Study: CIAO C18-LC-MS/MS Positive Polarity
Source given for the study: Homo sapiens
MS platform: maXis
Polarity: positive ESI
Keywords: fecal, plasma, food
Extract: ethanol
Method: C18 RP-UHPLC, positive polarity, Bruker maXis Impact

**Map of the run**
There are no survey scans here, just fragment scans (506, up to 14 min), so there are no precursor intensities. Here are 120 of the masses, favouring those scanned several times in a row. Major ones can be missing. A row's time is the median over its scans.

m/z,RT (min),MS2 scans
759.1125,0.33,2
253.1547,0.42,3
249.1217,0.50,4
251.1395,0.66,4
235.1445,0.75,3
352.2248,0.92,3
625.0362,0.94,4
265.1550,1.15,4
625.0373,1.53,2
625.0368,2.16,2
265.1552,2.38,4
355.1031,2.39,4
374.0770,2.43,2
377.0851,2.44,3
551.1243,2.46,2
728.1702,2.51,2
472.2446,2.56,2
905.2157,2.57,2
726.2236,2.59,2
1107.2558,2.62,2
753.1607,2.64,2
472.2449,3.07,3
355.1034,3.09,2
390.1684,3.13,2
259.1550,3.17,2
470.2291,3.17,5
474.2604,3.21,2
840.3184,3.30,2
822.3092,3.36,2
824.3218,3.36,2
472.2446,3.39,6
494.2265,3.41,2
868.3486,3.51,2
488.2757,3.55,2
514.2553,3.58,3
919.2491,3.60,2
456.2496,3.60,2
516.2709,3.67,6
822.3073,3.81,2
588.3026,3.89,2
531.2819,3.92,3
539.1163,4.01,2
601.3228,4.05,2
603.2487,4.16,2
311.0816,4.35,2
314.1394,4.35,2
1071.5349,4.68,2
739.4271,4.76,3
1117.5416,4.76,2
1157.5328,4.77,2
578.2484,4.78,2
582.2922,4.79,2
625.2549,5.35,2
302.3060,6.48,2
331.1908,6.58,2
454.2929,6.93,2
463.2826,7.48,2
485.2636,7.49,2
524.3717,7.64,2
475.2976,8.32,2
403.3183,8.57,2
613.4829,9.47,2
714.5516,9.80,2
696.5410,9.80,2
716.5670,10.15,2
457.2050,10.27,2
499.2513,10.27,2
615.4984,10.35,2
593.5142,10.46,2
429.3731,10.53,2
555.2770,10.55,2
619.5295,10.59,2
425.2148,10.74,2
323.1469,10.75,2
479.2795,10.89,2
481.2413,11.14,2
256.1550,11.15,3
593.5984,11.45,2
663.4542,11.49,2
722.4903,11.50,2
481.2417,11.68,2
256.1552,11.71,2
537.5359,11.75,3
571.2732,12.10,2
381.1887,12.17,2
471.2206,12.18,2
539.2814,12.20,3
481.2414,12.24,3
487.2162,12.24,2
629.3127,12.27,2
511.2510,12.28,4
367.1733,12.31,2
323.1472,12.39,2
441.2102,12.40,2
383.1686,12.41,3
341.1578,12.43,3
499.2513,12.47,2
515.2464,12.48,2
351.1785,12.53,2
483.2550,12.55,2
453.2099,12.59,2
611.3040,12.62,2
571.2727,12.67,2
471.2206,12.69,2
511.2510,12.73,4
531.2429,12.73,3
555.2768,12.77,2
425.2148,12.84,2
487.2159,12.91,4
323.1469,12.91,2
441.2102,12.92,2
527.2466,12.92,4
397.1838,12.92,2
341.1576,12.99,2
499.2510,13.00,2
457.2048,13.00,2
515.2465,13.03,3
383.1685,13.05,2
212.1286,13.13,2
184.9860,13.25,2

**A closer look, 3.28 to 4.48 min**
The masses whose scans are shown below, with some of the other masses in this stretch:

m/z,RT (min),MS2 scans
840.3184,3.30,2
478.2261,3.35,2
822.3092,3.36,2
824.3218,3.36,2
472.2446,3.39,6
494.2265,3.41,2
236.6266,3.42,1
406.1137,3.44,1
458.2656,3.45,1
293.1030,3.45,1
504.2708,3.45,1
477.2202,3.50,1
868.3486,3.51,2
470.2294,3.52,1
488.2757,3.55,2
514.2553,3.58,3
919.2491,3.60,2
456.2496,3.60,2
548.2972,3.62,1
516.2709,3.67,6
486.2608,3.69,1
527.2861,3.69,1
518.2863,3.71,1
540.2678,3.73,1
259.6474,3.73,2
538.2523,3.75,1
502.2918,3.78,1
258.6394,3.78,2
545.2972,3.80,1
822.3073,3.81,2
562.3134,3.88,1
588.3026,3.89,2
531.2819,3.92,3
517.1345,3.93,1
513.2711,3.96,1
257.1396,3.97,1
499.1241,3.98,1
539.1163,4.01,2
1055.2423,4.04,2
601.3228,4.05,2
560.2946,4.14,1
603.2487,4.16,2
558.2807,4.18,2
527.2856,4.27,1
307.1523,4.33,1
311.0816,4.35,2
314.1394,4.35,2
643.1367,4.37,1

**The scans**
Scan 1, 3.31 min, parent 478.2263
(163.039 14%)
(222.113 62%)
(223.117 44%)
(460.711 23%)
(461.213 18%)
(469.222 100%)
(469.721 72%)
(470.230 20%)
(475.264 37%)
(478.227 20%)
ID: Not annotated.

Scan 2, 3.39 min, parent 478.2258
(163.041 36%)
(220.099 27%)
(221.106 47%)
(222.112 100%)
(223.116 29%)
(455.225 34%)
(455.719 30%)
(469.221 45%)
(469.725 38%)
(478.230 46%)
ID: Unknown.

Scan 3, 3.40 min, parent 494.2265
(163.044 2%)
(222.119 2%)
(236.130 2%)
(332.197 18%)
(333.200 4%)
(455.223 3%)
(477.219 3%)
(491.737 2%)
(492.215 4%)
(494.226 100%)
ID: Ion formula probably C25H33N3NaO6+.
Fragment ions: 494.226 C25H33N3NaO6+ (precursor) | 236.130 C13H18NO3+
Chance of each structure for C25H33N3O6 [M+Na]+: O=C(C=Cc1ccc(O)c(O)c1)NCCCNCCCCNC(=O)CCc1ccc(O)c(O)c1 14% | O=C(C=Cc1ccc(O)c(O)c1)NCCCCNCCCNC(=O)CCc1ccc(O)c(O)c1 6% | NCCCN(CCCCNC(=O)C=Cc1ccc(O)c(O)c1)C(=O)CCc1ccc(O)c(O)c1 3% | something else 77%

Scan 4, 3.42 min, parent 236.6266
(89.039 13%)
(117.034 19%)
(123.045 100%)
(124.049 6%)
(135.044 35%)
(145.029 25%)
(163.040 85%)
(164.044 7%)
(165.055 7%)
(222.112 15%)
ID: Not annotated.

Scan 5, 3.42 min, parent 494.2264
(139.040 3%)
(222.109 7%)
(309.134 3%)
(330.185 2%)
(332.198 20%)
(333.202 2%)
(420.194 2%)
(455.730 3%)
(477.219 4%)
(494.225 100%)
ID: Ion formula probably C25H33N3NaO6+.
Fragment ions: 494.225 C25H33N3NaO6+ (precursor) | 420.194 C24H26N3O4+ | 222.109 C7H16N3O5+ | 139.040 C7H7O3+
Chance of each structure for C25H33N3O6 [M+Na]+: O=C(C=Cc1ccc(O)c(O)c1)NCCCNCCCCNC(=O)CCc1ccc(O)c(O)c1 13% | O=C(C=Cc1ccc(O)c(O)c1)NCCCCNCCCNC(=O)CCc1ccc(O)c(O)c1 6% | something else 81%

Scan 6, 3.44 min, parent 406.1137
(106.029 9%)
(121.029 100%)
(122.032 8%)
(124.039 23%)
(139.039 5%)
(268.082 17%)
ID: Ion C19H20NO9+, likely [M+H]+ of C19H19NO9; structure open.
Fragment ions: 268.082 C12H14NO6+ loss of C7H6O3 | 139.039 C7H7O3+ | 124.039 C6H6NO2+ | 121.029 C7H5O2+ | 106.029 C6H4NO+
Chance of each structure for C19H19NO9 [M+H]+: O=C(OCC1OC(OC(=O)c2ccc(O)cc2)C(O)C(O)C1O)c1cccnc1 (in silico) 16% | O=C(OCC1OC(OC(=O)c2cccnc2)C(O)C(O)C1O)c1ccc(O)cc1 (in silico) 3% | something else 81%

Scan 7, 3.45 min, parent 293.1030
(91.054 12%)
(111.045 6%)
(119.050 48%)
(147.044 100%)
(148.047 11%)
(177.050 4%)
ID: Composition C15H17O6+; not identified further. Class: Cinnamic acids and derivatives.
Fragment ions: 147.044 C9H7O2+ loss of C6H10O4 | 119.050 C8H7O+ loss of C7H10O5 | 111.045 C6H7O2+ loss of C9H10O4 | 91.054 C7H7+

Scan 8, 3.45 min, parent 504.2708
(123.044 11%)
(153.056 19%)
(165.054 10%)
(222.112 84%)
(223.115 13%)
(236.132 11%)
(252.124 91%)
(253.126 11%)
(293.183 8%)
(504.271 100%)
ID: Ion C26H38N3O7+, likely [M+H]+ of C26H37N3O7; structure open. Class: Phenols.
Fragment ions: 504.271 C26H38N3O7+ (precursor) | 252.124 C13H18NO4+ | 236.132 C16H16N2+• | 222.112 C12H16NO3+ | 153.056 C8H9O3+
Chance of each structure for C26H37N3O7 [M+H]+: COc1cc(CCC(=O)NCCCCNCCCNC(=O)CCc2ccc(O)c(O)c2)cc(O)c1O (in silico) 7% | COc1c(O)ccc(CCC(=O)NCCCCNCCCNC(=O)CCc2ccc(O)c(O)c2)c1O (in silico) 3% | COc1cc(O)c(CCC(=O)NCCCCNCCCNC(=O)CCc2ccc(O)c(O)c2)cc1O (in silico) 3% | something else 87%

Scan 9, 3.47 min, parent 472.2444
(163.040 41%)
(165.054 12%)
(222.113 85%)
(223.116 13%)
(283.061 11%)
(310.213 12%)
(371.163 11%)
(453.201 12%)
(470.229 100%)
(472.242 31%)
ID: Composition C25H34N3O6+; not identified further.
Fragment ions: 472.242 C25H34N3O6+ (precursor) | 371.163 C20H23N2O5+ loss of C5H11NO | 310.213 C16H28N3O3+ loss of C9H6O3 | 283.061 C16H11O5+ loss of C9H23N3O | 222.113 C12H16NO3+ | 163.040 C9H7O3+

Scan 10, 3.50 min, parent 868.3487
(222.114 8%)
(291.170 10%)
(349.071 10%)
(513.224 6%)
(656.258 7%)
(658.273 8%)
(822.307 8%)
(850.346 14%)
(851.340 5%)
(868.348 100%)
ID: Precursor loses C2H6O to 822.307.

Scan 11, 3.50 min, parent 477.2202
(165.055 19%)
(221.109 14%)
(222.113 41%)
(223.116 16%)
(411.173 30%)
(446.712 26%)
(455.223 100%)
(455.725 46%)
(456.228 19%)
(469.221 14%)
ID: Unknown.

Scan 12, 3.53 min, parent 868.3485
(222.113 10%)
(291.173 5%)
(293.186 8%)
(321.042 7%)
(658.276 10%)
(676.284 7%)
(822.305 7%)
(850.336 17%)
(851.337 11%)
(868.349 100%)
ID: Precursor loses H2O to 850.336, C2H6O to 822.305.

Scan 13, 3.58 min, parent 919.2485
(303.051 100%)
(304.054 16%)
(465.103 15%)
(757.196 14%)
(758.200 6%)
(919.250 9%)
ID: [M]+ of C42H47O23; a weak lead is Delphinidin-3-coumaroyl rutinoside-5-glucoside, CC1OC(OCC2OC(Oc3cc4c(OC5OC(CO)C(O)C(O)C5O)cc(O)cc4[o+]c3-c3cc(O)c(O)c(O)c3)C(O)C(O)C2O)C(O)C(O)C1OC(=O)C=Cc1ccc(O)cc1 or something close to it.
Fragment ions: 919.250 C42H47O23+ (precursor) | 757.196 C36H37O18+ loss of C6H10O5 | 465.103 C21H21O12+ | 303.051 C15H11O7+

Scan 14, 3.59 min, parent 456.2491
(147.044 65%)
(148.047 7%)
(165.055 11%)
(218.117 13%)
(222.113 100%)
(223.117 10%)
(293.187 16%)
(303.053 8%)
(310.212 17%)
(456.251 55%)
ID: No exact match. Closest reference: Dicoumaroyl Spermidine, O=C(C=Cc1ccc(O)cc1)NCCCCNCCCNC(=O)C=Cc1ccc(O)cc1 ([M+H]+ 438.2387), shifted by +18.0106 (+H2O). 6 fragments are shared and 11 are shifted. That gives C25H34N3O5+. The link is tentative.
Fragment ions: 456.251 C25H34N3O5+ (precursor) | 310.212 C16H28N3O3+ loss of C9H6O2 | 293.187 C16H25N2O3+ loss of C9H9NO2 | 222.113 C12H16NO3+ | 165.055 C9H9O3+ | 147.044 C9H7O2+

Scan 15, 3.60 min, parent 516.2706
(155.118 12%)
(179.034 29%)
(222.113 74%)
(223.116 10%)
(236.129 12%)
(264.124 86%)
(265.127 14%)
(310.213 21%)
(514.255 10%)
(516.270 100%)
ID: Ion C27H38N3O7+, likely [M+H]+ of C27H37N3O7; structure open.
Fragment ions: 516.270 C27H38N3O7+ (precursor) | 310.213 C16H28N3O3+ | 264.124 C14H18NO4+ | 236.129 C13H18NO3+ | 222.113 C12H16NO3+ | 179.034 C9H7O4+ | 155.118 C8H15N2O+
Chance of each structure for C27H37N3O7 [M+H]+: COc1cc(C=CC(=O)NCCCCNCCCNC(=O)CCc2ccc(O)c(O)c2)cc(OC)c1O (in silico) 9% | COc1cc(C=CC(=O)NCCCNCCCCNC(=O)CCc2ccc(O)c(O)c2)cc(OC)c1O (in silico) 8% | something else 83%

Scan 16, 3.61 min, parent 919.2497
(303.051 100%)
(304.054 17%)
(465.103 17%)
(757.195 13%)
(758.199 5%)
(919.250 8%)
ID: [M]+ of C42H47O23; a weak lead is Delphinidin-3-coumaroyl rutinoside-5-glucoside, CC1OC(OCC2OC(Oc3cc4c(OC5OC(CO)C(O)C(O)C5O)cc(O)cc4[o+]c3-c3cc(O)c(O)c(O)c3)C(O)C(O)C2O)C(O)C(O)C1OC(=O)C=Cc1ccc(O)cc1 or something close to it. Class: Flavonoids.
Fragment ions: 919.250 C42H47O23+ (precursor) | 465.103 C21H21O12+ | 303.051 C15H11O7+

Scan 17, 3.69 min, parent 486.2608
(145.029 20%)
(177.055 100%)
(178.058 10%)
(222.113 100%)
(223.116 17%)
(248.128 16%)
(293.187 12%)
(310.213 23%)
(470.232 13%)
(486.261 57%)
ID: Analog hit: Caffeoyl,feruloyl-spermidine | COc1cc(C=CC(=O)NCCCCNCCCNC(=O)C=Cc2ccc(O)c(O)c2)ccc1O | [M+H]+ | delta +2.0157 | +H2. (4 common, 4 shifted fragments) Ion C26H36N3O6+, neutral C26H35N3O6. Probably two more hydrogens (a reduced form); the site is not known. The link is tentative.
Fragment ions: 486.261 C26H36N3O6+ (precursor) | 310.213 C16H28N3O3+ loss of C10H8O3 | 293.187 C16H25N2O3+ loss of C10H11NO3 | 248.128 C14H18NO3+ | 222.113 C12H16NO3+ | 177.055 C10H9O3+

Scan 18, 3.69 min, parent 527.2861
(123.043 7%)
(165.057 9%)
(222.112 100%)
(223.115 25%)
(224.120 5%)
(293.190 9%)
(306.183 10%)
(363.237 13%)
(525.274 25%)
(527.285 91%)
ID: Ion formula probably C28H39N4O6+. Another ion of the same compound would help confirm this.
Fragment ions: 527.285 C28H39N4O6+ (precursor) | 306.183 C16H24N3O3+

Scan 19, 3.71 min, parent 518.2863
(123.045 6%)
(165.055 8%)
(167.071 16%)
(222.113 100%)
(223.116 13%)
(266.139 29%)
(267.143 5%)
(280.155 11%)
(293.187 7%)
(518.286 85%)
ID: Ion C27H40N3O7+, likely [M+H]+ of C27H39N3O7; structure open. Class: Phenols.
Fragment ions: 518.286 C27H40N3O7+ (precursor) | 293.187 C16H25N2O3+ | 280.155 C15H22NO4+ | 266.139 C14H20NO4+ | 222.113 C12H16NO3+ | 167.071 C9H11O3+ | 165.055 C9H9O3+
Chance of each structure for C27H39N3O7 [M+H]+: COc1cc(CCC(=O)NCCCCNCCCNC(=O)CCc2ccc(O)c(O)c2)cc(OC)c1O (in silico) 21% | something else 79%

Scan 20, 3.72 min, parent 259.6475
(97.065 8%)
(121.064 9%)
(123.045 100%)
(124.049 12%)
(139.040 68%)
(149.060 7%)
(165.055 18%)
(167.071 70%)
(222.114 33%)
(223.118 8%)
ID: Not annotated.

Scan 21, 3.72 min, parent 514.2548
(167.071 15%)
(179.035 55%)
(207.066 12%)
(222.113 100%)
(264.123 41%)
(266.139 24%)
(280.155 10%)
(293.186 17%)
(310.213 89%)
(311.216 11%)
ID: Ion C27H36N3O7+, likely [M+H]+ of C27H35N3O7; structure open. A better scan would help confirm this.
Fragment ions: 310.213 C16H28N3O3+ | 293.186 C16H25N2O3+ | 280.155 C15H22NO4+ | 266.139 C14H20NO4+ | 264.123 C14H18NO4+ | 222.113 C12H16NO3+ | 207.066 C11H11O4+ | 179.035 C9H7O4+ | 167.071 C9H11O3+

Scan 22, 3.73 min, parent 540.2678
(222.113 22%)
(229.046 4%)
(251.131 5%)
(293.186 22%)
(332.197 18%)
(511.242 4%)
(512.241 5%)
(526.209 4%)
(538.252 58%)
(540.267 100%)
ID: Comes out with scan 19, and together they fit one molecule, C27H39N3O7, as [M+H]+ there and [M+Na]+ here. The ion is then C27H39N3NaO7+.
Fragment ions: 540.267 C27H39N3NaO7+ (precursor) | 512.241 C25H35N3NaO7+ loss of C2H4 | 511.242 C26H36N2NaO7+ loss of CH3N | 222.113 C12H16NO3+

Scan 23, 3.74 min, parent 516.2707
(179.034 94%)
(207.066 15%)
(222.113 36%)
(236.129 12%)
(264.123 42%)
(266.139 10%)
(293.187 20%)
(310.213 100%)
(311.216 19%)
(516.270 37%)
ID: Ion C27H38N3O7+, likely [M+H]+ of C27H37N3O7; structure open. Class: Phenols.
Fragment ions: 516.270 C27H38N3O7+ (precursor) | 310.213 C16H28N3O3+ | 293.187 C16H25N2O3+ | 266.139 C14H20NO4+ | 264.123 C14H18NO4+ | 236.129 C13H18NO3+ | 222.113 C12H16NO3+ | 207.066 C11H11O4+ | 179.034 C9H7O4+
Chance of each structure for C27H37N3O7 [M+H]+: COc1cc(C=CC(=O)NCCCCNCCCNC(=O)CCc2ccc(O)c(O)c2)cc(OC)c1O (in silico) 11% | COc1cc(C=CC(=O)NCCCNCCCCNC(=O)CCc2ccc(O)c(O)c2)cc(OC)c1O (in silico) 4% | something else 85%

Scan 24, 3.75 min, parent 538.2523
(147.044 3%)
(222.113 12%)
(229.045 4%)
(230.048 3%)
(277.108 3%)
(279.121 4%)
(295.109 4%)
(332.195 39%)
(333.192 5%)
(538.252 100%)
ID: Appears at about the same time as scan 15, and together they fit one molecule, C27H37N3O7, as [M+H]+ there and [M+Na]+ here. That would make the ion C27H37N3NaO7+.
Fragment ions: 538.252 C27H37N3NaO7+ (precursor) | 332.195 C16H27N3NaO3+ | 222.113 C12H16NO3+ | 147.044 C9H7O2+

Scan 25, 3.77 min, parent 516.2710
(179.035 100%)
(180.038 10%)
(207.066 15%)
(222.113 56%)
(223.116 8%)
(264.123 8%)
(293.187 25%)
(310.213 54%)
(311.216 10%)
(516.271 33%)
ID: Ion C27H38N3O7+, likely [M+H]+ of C27H37N3O7; structure open.
Fragment ions: 516.271 C27H38N3O7+ (precursor) | 310.213 C16H28N3O3+ | 293.187 C16H25N2O3+ | 264.123 C14H18NO4+ | 222.113 C12H16NO3+ | 207.066 C11H11O4+ | 179.035 C9H7O4+
Chance of each structure for C27H37N3O7 [M+H]+: COc1cc(C=CC(=O)NCCCCNCCCNC(=O)CCc2ccc(O)c(O)c2)cc(OC)c1O (in silico) 11% | COc1cc(C=CC(=O)NCCCNCCCCNC(=O)CCc2ccc(O)c(O)c2)cc(OC)c1O (in silico) 4% | something else 85%

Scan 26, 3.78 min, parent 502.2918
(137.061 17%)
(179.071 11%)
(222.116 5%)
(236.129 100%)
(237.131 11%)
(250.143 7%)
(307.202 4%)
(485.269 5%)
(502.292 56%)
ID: Ion C27H40N3O6+, likely [M+H]+ of C27H39N3O6; structure open. Class: Phenols.
Fragment ions: 502.292 C27H40N3O6+ (precursor) | 485.269 C27H37N2O6+ loss of NH3 | 307.202 C17H27N2O3+ loss of C10H13NO3 | 236.129 C13H18NO3+ | 179.071 C10H11O3+
Chance of each structure for C27H39N3O6 [M+H]+: COc1cc(CCC(=O)NCCCCNCCCNC(=O)CCc2ccc(O)c(OC)c2)ccc1O (in silico) 16% | COc1ccc(CCC(=O)NCCCCNCCCNC(=O)CCc2ccc(OC)c(O)c2)cc1O (in silico) 3% | something else 81%

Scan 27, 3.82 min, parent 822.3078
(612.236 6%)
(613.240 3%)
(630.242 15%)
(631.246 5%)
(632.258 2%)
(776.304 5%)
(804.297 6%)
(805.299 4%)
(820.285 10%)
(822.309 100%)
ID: Precursor loses H2O to 804.297, CH2O2 to 776.304.

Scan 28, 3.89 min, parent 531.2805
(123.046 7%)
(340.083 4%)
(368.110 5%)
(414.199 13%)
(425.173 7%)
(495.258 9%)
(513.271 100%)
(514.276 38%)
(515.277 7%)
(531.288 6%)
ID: Precursor loses H2O to 513.271.

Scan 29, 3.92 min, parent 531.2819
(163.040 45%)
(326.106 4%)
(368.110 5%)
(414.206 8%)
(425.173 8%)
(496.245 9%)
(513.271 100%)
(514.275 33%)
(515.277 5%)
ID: Ion formula probably C27H39N4O7+. Another ion of the same compound would help confirm this.
Fragment ions: 513.271 C27H37N4O6+ loss of H2O | 496.245 C27H34N3O6+ loss of H2O + NH3 | 414.206 C22H28N3O5+ loss of C5H11NO2 | 326.106 C18H16NO5+ | 163.040 C9H7O3+

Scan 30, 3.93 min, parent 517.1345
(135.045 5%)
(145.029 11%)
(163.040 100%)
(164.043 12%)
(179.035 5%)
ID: [M+H]+ of C25H24O12: Isochlorogenic acid A, O=C(C=Cc1ccc(O)c(O)c1)OC1CC(O)(C(=O)O)CC(OC(=O)C=Cc2ccc(O)c(O)c2)C1O, or an isomer much like it. Class: Organooxygen compounds.
Fragment ions: 179.035 C9H7O4+ | 163.040 C9H7O3+ | 145.029 C9H5O2+ | 135.045 C8H7O2+
Chance of each structure for C25H24O12 [M+H]+: Isochlorogenic acid A, O=C(C=Cc1ccc(O)c(O)c1)OC1CC(O)(C(=O)O)CC(OC(=O)C=Cc2ccc(O)c(O)c2)C1O 41% | 3,4-di-O-caffeoylquinic acid, O=C(C=Cc1ccc(O)c(O)c1)OC1CC(O)(C(=O)O)CC(O)C1OC(=O)C=Cc1ccc(O)c(O)c1 17% | Cynarin, O=C(C=Cc1ccc(O)c(O)c1)OC1CC(OC(=O)C=Cc2ccc(O)c(O)c2)(C(=O)O)CC(O)C1O 13% | 1,4-Dicaffeoylquinic acid, O=C(C=Cc1ccc(O)c(O)c1)OC1C(O)CC(OC(=O)C=Cc2ccc(O)c(O)c2)(C(=O)O)CC1O 6% | something else 23%

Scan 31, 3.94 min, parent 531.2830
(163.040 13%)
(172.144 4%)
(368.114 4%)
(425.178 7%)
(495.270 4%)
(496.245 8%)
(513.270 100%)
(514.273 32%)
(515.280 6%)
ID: Ion formula probably C27H39N4O7+. Another ion of the same compound would help confirm this.
Fragment ions: 513.270 C27H37N4O6+ loss of H2O | 496.245 C27H34N3O6+ loss of H2O + NH3 | 172.144 C8H18N3O+ | 163.040 C9H7O3+

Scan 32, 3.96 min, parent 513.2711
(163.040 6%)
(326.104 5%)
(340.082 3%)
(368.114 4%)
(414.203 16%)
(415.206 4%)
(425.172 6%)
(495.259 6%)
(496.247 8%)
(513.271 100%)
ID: Ion C27H37N4O6+, likely [M+H]+ of C27H36N4O6; structure open.
Fragment ions: 513.271 C27H37N4O6+ (precursor) | 496.247 C27H34N3O6+ loss of NH3 | 495.259 C27H35N4O5+ loss of H2O | 425.172 C23H25N2O6+ loss of C4H12N2 | 414.203 C22H28N3O5+ loss of C5H9NO | 368.114 C20H18NO6+ loss of C7H19N3 | 340.082 C18H14NO6+ loss of C9H23N3 | 326.104 C18H16NO5+ loss of C9H21N3O | 163.040 C9H7O3+

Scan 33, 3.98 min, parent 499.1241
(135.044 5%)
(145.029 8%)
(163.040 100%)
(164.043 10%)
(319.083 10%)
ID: [M+H-H2O]+ of Isochlorogenic acid A (C25H24O12); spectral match. c1(C=CC(=O)OC2CC(O)(C(=O)O)CC(OC(=O)C=Cc3ccc(O)c(O)c3)C2O)ccc(O)c(O)c1 The spectrum does not separate it from Cynarin (O=C(C=Cc1ccc(O)c(O)c1)OC1CC(OC(=O)C=Cc2ccc(O)c(O)c2)(C(=O)O)CC(O)C1O).
Fragment ions: 319.083 C16H15O7+ loss of C9H8O4 | 163.040 C9H7O3+ | 145.029 C9H5O2+ | 135.044 C8H7O2+

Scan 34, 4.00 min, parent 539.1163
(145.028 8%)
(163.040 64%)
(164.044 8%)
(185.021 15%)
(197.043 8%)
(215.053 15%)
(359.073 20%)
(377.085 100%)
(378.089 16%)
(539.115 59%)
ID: Elutes with scan 30, and the two masses fit one molecule, C25H24O12, as [M+H]+ there and [M+Na]+ here. So this ion is probably C25H24NaO12+.
Fragment ions: 539.115 C25H24NaO12+ (precursor) | 377.085 C16H18NaO9+ loss of C9H6O3 | 359.073 C16H16NaO8+ loss of C9H8O4 | 215.053 C7H12NaO6+ | 197.043 C7H10NaO5+ | 185.021 C9H6NaO3+ | 163.040 C9H7O3+ | 145.028 C9H5O2+

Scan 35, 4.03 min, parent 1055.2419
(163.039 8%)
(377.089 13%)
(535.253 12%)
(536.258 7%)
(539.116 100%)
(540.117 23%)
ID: Elutes with scan 33, and the two masses fit one molecule, C25H24O12, as [M+H-H2O]+ there and [2M+Na]+ here. That would make the ion C50H48NaO24+.

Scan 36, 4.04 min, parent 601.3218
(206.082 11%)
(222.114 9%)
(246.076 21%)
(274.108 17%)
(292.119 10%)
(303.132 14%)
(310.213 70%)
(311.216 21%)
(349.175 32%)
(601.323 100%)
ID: Not annotated.

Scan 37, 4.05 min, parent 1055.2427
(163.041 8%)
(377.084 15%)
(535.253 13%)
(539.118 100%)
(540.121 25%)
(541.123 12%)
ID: Appears at about the same time as scan 33, and together they fit one molecule, C25H24O12, as [M+H-H2O]+ there and [2M+Na]+ here. So this ion is probably C50H48NaO24+.

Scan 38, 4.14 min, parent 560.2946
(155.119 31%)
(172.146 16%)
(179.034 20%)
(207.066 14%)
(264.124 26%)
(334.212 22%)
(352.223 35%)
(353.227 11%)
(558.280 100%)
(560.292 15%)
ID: Fragments with one fitting formula: 155.119 C8H15N2O+.

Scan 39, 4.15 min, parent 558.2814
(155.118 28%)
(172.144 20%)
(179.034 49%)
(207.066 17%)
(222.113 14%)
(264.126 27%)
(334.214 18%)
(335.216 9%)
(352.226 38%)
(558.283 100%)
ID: Ion formula probably C29H40N3O8+.
Fragment ions: 558.283 C29H40N3O8+ (precursor) | 334.214 C18H28N3O3+ | 264.126 C17H16N2O+• | 222.113 C12H16NO3+ | 207.066 C11H11O4+ | 179.034 C9H7O4+ | 172.144 C8H18N3O+ | 155.118 C8H15N2O+
Chance of each structure for C29H39N3O8 [M+H]+: N(1),N(8)-bis(sinapoyl)-spermidine, COc1cc(C=CC(=O)NCCCCNCCCNC(=O)C=Cc2cc(OC)c(O)c(OC)c2)cc(OC)c1O 39% | something else 61%

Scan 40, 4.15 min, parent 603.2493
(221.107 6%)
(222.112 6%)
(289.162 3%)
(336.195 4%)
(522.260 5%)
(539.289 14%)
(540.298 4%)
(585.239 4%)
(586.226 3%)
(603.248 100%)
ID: Precursor loses NH3 to 586.226, H2O to 585.239. Ranked ion formulas (unconfirmed): C29H39N4O8S+, score 0.44.

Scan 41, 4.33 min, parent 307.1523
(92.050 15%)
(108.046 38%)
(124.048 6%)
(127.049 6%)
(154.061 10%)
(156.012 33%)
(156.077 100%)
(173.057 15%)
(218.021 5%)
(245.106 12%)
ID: Ion formula probably C12H23N2O7+. This spectrum alone may not be enough to confirm it.

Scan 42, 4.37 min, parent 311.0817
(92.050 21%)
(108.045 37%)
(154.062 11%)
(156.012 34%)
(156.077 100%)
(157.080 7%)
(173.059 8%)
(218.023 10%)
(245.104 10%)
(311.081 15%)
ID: [M+H]+ of C12H14N4O4S, probably Sulfadimethoxine, COc1cc(NS(=O)(=O)c2ccc(N)cc2)nc(OC)n1.
Fragment ions: 311.081 C12H15N4O4S+ (precursor) | 245.104 C12H13N4O2+ loss of H2O2S | 218.023 C6H8N3O4S+ (*S(=O)(=O)Nc1cc(OC)nc(OC)n1) | 156.077 C6H10N3O2+ (*Nc1cc(OC)nc(OC)n1) | 156.012 C6H6NO2S+ (*S(=O)(=O)c1ccc(N)cc1) | 154.062 C6H8N3O2+ (*Nc1cc(OC)nc(OC)n1) | 108.045 C6H6NO+ | 92.050 C6H6N+ (*c1ccc(N)cc1)
Chance of each structure for C12H14N4O4S [M+H]+: Sulfadimethoxine, COc1cc(NS(=O)(=O)c2ccc(N)cc2)nc(OC)n1 79% | sulphamoprine, COc1cc(OC)nc(NS(=O)(=O)c2ccc(N)cc2)n1 9% | Sulfadoxine, COc1ncnc(NS(=O)(=O)c2ccc(N)cc2)c1OC 5% | something else 7%

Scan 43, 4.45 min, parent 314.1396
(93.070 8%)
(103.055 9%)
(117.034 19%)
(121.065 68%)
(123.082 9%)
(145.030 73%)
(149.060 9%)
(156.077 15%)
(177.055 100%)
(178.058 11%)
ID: [M+H]+, C18H19NO4, COc1cc(C=CC(O)=NCCc2ccc(O)cc2)ccc1O, feruloyltyramine [level 2].
Fragment ions: 177.055 C10H9O3+ loss of C8H11NO | 149.060 C9H9O2+ (*C=Cc1ccc(O)c(OC)c1) | 145.030 C9H5O2+ loss of C9H15NO2 | 121.065 C8H9O+ (*CCc1ccc(O)cc1) | 117.034 C8H5O+ loss of C10H15NO3 | 103.055 C8H7+ | 93.070 C7H9+

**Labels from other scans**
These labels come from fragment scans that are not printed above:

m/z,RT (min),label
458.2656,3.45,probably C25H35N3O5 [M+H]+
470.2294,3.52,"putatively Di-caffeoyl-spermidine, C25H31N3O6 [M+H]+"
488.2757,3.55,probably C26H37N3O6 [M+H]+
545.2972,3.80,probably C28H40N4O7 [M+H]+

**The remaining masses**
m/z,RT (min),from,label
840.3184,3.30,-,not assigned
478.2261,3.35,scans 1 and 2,not assigned
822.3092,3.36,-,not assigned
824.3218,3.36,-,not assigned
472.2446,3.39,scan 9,C25H34N3O6+
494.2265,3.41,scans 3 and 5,tentatively C25H33N3NaO6+
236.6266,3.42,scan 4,not assigned
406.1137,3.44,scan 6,probably C19H19NO9 [M+H]+
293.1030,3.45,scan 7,C15H17O6+
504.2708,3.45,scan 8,probably C26H37N3O7 [M+H]+
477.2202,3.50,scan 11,not assigned
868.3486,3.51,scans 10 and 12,not assigned
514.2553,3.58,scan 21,probably C27H35N3O7 [M+H]+
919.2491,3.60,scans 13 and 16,"tentatively Delphinidin-3-coumaroyl rutinoside-5-glucoside or an isomer, C42H47O23 [M]+"
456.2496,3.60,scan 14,C25H34N3O5+
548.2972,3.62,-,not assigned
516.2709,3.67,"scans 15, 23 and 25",probably C27H37N3O7 [M+H]+
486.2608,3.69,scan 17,probably C26H35N3O6 [M+H]+
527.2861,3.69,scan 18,tentatively C28H39N4O6+
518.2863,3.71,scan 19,probably C27H39N3O7 [M+H]+
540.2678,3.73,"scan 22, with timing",probably [M+Na]+ of the molecule that gives 518.2863 (C27H39N3O7)
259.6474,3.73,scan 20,not assigned
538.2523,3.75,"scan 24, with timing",probably [M+Na]+ of the molecule that gives 516.2709 (C27H37N3O7)
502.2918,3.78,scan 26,probably C27H39N3O6 [M+H]+
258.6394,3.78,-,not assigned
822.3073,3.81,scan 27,not assigned
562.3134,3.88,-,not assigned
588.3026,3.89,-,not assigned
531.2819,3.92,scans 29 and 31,tentatively C27H39N4O7+
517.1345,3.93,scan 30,"Isochlorogenic acid A or an isomer, C25H24O12 [M+H]+"
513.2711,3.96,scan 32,probably C27H36N4O6 [M+H]+
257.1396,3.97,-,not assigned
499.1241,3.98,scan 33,"putatively Isochlorogenic acid A or an isomer, C25H24O12 [M+H-H2O]+"
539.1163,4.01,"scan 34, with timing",probably [M+Na]+ of the molecule that gives 517.1345 (Isochlorogenic acid A or an isomer)
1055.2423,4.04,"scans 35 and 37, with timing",probably [2M+Na]+ of the molecule that gives 499.1241 (putatively Isochlorogenic acid A or an isomer)
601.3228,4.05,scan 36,not assigned
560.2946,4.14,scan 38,not assigned
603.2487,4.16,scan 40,not assigned
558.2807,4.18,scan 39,tentatively C29H40N3O8+
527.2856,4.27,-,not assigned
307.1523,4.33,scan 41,tentatively C12H23N2O7+
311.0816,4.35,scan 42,"likely Sulfadimethoxine, C12H14N4O4S [M+H]+, often an added standard"
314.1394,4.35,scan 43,"putatively feruloyltyramine, C18H19NO4 [M+H]+"
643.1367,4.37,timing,"probably [2M+Na]+ of the molecule that gives 311.0816 (likely Sulfadimethoxine), often an added standard"

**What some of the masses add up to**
- At 3.67 min, 2 masses probably come from one molecule, C27H37N3O7: 516.2709 [M+H]+ and 538.2523 [M+Na]+.
- At 3.71 min, 2 masses probably come from one molecule, C27H39N3O7: 518.2863 [M+H]+ and 540.2678 [M+Na]+.
- At 3.93 min, 2 masses probably come from one molecule, Isochlorogenic acid A or an isomer (C25H24O12): 517.1345 [M+H]+ and 539.1163 [M+Na]+.
- At 3.98 min, 2 masses probably come from one molecule, putatively Isochlorogenic acid A or an isomer (C25H24O12): 499.1241 [M+H-H2O]+ and 1055.2423 [2M+Na]+.
- At 4.35 min, 2 masses probably come from one molecule, likely Sulfadimethoxine (C12H14N4O4S), often an added standard: 311.0816 [M+H]+ and 643.1367 [2M+Na]+.